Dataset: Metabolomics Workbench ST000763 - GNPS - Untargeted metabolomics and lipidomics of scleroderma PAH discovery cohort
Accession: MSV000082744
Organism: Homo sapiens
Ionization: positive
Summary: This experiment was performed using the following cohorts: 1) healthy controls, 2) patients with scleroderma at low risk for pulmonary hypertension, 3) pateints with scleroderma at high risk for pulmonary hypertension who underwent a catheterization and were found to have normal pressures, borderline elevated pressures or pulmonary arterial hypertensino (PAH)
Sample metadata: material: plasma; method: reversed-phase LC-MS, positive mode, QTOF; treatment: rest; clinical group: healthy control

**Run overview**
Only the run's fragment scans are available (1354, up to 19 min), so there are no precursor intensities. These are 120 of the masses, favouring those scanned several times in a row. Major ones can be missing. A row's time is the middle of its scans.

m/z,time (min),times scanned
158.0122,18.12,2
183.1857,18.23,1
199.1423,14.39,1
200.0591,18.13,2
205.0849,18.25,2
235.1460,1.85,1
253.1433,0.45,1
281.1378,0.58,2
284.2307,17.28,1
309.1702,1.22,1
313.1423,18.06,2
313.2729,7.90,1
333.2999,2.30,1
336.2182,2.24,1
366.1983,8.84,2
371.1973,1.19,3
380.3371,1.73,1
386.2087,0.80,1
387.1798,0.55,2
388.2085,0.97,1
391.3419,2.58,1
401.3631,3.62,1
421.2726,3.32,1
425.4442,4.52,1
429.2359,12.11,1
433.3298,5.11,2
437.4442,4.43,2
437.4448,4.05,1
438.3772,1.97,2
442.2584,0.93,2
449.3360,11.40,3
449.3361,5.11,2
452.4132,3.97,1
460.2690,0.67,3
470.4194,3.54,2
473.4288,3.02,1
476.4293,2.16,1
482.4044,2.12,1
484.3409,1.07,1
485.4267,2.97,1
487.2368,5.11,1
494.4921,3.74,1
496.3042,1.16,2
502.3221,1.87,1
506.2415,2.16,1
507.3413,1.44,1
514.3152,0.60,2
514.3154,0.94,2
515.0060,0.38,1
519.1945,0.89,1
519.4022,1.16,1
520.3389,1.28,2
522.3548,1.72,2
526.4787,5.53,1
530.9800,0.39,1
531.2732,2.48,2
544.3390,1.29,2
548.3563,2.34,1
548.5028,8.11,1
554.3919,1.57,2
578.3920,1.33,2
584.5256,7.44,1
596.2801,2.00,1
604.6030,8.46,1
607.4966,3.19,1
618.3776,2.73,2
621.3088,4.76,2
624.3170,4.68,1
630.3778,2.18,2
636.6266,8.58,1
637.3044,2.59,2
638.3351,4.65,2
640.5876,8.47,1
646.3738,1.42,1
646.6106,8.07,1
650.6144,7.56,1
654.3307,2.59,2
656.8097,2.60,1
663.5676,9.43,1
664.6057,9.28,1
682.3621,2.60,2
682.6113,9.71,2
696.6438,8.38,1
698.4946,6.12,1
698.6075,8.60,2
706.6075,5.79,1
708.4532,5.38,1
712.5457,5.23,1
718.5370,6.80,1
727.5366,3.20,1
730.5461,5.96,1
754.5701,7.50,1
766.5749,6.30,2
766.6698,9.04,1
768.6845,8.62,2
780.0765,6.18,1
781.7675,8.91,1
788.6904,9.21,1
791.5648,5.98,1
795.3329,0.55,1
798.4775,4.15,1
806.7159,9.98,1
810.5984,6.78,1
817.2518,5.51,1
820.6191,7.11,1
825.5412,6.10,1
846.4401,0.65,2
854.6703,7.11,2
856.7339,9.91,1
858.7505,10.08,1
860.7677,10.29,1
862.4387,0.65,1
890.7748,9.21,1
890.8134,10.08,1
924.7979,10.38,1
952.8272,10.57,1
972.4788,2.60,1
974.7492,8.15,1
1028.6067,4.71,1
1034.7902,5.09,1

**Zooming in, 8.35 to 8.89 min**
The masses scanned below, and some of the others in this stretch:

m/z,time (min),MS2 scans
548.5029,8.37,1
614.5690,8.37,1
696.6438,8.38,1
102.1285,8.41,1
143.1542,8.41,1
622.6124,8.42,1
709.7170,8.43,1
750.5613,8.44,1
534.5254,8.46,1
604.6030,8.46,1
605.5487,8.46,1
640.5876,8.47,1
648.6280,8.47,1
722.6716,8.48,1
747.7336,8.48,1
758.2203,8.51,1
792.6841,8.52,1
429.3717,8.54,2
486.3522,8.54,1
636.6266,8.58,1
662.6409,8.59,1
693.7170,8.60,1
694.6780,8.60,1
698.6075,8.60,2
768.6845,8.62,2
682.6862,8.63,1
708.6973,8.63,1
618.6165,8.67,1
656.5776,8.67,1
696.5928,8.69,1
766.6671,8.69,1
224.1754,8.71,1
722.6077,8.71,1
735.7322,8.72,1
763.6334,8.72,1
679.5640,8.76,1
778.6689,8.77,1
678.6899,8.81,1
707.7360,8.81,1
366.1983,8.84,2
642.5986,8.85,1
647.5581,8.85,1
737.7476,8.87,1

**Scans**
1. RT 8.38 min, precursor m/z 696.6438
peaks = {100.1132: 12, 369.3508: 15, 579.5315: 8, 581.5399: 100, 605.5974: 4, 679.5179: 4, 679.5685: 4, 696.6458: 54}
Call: Ion formula probably C43H86NO5+. Class: Glycerolipids.
Peak assignments:
696.6458 = C43H86NO5+ precursor
579.5315 = C37H71O4+
369.3508 = C27H45+
100.1132 = C6H14N+

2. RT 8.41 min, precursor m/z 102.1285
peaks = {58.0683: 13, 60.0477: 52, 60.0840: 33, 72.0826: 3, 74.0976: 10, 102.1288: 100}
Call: Ion formula probably C6H16N+.

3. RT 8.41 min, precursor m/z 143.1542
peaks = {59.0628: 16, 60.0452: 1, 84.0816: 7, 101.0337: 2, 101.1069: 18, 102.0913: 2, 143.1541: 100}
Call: C8H19N2+; most likely C8H18N2 as [M+H]+. No structure assigned. Class: Organonitrogen compounds.
Peak assignments:
143.1541 = C8H19N2+ precursor
101.1069 = C5H13N2+
84.0816 = C5H10N+
Structure candidates for C8H18N2 [M+H]+, most likely first:
N,N'-di(propan-2-yl)ethene-1,2-diamine, CC(C)NC=CNC(C)C: 6%
N,N'-di(propan-2-yl)ethanimidamide, CC(=NC(C)C)NC(C)C: 6%
none of these: 88%

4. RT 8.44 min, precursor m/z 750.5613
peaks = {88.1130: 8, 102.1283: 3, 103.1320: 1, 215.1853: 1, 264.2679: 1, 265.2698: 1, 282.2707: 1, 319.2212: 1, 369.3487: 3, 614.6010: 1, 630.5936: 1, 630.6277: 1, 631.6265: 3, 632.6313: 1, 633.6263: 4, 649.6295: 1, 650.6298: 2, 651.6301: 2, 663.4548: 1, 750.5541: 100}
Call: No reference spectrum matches. Formula: undetermined. By mass alone: 102.1283 C6H16N+, 88.1130 C5H14N+.

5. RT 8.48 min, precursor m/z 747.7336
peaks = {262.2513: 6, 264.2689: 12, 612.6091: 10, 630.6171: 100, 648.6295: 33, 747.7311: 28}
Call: A weak lead: Cer 48:3;O2, C48H91NO3, [M+NH4]+.
Peak assignments:
747.7311 = C48H95N2O3+ precursor
648.6295 = C42H82NO3+
630.6171 = C42H80NO2+
264.2689 = C18H34N+
262.2513 = C18H32N+

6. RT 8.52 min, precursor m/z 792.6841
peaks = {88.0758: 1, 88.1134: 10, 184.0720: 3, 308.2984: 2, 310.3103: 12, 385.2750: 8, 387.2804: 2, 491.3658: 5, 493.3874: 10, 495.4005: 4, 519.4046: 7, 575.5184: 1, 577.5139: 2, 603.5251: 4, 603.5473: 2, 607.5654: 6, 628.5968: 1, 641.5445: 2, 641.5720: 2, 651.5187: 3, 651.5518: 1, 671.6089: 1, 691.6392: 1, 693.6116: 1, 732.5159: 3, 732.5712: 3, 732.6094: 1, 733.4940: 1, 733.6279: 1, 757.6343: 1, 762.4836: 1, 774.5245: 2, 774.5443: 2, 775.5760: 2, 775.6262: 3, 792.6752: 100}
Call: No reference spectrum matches. Formula: undetermined. By mass alone: 88.1134 C5H14N+, 88.0758 C4H10NO+.

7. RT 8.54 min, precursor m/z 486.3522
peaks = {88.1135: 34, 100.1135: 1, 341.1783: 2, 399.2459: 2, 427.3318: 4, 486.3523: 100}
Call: Ion formula probably C28H49NNaO4+. This ion alone may not settle the call.

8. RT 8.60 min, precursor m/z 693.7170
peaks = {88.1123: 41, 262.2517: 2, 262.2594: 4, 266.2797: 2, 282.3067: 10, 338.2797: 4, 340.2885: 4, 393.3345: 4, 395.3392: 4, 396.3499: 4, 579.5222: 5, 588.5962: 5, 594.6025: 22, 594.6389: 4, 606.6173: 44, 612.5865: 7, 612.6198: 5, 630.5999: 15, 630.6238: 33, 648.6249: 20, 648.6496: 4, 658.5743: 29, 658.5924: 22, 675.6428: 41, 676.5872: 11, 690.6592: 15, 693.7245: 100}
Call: Reads as inorganic or metal-containing ion.

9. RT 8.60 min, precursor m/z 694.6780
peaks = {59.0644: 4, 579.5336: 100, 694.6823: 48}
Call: Reads as inorganic or metal-containing ion.

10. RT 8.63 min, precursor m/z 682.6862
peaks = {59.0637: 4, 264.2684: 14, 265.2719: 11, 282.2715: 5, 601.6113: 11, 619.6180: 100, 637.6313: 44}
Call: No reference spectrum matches. Tentative formulas, best first: C47H88NO+, score 0.45. Mass differences fit C2H7N to 637.6313.

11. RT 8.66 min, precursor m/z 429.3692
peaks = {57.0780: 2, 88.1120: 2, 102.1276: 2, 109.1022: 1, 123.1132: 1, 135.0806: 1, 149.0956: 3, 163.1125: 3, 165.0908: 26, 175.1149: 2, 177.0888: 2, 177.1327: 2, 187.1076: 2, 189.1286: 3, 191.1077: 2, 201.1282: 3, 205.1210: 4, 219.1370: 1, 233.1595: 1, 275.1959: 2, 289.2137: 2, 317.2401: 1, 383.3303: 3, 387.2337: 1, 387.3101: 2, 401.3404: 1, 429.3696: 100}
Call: The ion is C29H49O2+. This scan alone may not settle the call.
Peak assignments:
429.3696 = C29H49O2+ precursor
401.3404 = C27H45O2+
383.3303 = C27H43O+
219.1370 = C14H19O2+
201.1282 = C14H17O+
191.1077 = C12H15O2+
189.1286 = C13H17O+
165.0908 = C10H13O2+
163.1125 = C11H15O+
149.0956 = C10H13O+
135.0806 = C9H11O+
109.1022 = C8H13+

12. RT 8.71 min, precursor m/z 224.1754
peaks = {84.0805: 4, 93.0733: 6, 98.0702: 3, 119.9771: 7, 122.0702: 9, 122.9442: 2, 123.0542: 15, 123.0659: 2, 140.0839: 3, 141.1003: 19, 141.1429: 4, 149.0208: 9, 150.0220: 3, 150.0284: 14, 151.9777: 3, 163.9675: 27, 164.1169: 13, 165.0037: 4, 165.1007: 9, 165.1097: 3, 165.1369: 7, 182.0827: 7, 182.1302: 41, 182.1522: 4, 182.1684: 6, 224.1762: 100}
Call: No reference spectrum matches. Formula: undetermined. Mass differences fit C3H6 to 182.1302. By mass alone: 84.0805 C5H10N+.

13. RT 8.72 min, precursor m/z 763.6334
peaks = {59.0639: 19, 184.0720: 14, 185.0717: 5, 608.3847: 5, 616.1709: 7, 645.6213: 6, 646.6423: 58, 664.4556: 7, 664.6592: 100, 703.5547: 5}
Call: The ion is C49H83N2O4+. This ion alone may not settle the call.

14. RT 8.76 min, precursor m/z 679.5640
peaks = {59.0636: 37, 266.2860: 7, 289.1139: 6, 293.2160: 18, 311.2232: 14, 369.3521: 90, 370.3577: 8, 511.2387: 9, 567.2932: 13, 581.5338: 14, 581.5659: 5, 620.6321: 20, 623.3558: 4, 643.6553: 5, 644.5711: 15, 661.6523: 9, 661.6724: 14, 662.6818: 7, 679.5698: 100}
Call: Ion formula probably C45H75O4+. Class: Steroids and steroid derivatives. This scan alone may not settle the call.
Peak assignments:
679.5698 = C45H75O4+ precursor
581.5659 = C41H73O+
581.5338 = C40H69O2+
369.3521 = C27H45+
311.2232 = C18H31O4+

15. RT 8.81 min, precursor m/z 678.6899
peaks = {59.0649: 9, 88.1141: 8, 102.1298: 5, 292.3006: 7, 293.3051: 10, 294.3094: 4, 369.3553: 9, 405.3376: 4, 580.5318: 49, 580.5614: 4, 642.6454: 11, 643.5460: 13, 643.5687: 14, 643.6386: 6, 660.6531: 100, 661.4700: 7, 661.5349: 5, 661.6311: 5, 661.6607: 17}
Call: Reads as inorganic or metal-containing ion. This scan alone may not settle the call.

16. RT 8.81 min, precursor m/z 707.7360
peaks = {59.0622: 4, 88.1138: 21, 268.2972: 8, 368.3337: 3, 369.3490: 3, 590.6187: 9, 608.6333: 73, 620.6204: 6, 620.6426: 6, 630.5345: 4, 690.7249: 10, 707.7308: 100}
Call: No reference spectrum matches. Tentative formulas, best first: C46H95N2O2+, score 0.18.

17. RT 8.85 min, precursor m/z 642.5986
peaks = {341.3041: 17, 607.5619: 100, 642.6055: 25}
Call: The ion is C39H80NO5+. This scan alone may not settle the call.

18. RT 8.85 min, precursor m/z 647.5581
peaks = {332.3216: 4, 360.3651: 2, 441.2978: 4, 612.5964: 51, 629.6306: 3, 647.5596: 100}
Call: Ion formula probably C39H76NaO5+.

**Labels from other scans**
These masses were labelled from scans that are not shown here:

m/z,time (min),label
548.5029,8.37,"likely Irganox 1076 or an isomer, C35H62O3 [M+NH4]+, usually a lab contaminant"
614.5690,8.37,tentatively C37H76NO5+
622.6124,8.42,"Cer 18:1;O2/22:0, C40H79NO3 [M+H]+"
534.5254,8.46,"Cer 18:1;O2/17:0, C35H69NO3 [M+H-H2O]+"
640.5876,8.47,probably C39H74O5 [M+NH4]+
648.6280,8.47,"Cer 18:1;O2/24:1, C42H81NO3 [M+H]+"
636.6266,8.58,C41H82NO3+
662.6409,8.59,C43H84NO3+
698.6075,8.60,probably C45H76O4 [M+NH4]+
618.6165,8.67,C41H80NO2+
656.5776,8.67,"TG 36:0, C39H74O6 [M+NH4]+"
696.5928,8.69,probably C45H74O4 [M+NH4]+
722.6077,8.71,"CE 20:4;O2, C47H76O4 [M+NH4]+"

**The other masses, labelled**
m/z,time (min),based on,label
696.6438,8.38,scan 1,tentatively C43H86NO5+
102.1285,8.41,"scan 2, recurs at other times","tentatively C6H16N+ (perhaps background, or a peak's tail)"
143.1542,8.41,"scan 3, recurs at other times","probably C8H18N2 [M+H]+ (perhaps background, or a peak's tail)"
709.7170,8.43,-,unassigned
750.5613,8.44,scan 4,unassigned
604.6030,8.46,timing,probably [M+H-H2O]+ of the molecule that gives 622.6124 (Cer 18:1;O2/22:0)
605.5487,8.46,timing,probably [M+H-H2O]+ of the molecule that gives 640.5876 (C39H74O5)
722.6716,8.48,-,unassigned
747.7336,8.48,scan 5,"tentatively Cer 48:3;O2, C48H91NO3 [M+NH4]+"
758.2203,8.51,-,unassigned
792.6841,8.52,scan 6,unassigned
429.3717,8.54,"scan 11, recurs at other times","probably C29H49O2+ (perhaps background, or a peak's tail)"
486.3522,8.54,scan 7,tentatively C28H49NNaO4+
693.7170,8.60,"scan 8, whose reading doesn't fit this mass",unassigned
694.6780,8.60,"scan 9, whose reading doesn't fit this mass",unassigned
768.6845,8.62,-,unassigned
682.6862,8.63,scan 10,unassigned
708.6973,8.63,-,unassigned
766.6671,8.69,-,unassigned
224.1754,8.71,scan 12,unassigned
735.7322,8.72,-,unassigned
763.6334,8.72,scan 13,probably C49H83N2O4+
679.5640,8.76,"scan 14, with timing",probably [M+H]+ of the molecule that gives 696.5928 (C45H74O4)
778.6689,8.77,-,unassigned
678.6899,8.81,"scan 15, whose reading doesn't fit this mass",unassigned
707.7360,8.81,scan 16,unassigned
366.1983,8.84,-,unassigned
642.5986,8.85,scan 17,probably C39H80NO5+
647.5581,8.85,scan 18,tentatively C39H76NaO5+
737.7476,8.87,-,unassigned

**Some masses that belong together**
- At 8.42 min, 2 masses probably come from one molecule, Cer 18:1;O2/22:0 (C40H79NO3): 622.6124 [M+H]+ and 604.6030 [M+H-H2O]+.
- At 8.47 min, 2 masses probably come from one molecule, C39H74O5: 640.5876 [M+NH4]+ and 605.5487 [M+H-H2O]+.
- At 8.69 min, 2 masses probably come from one molecule, C45H74O4: 696.5928 [M+NH4]+ and 679.5640 [M+H]+.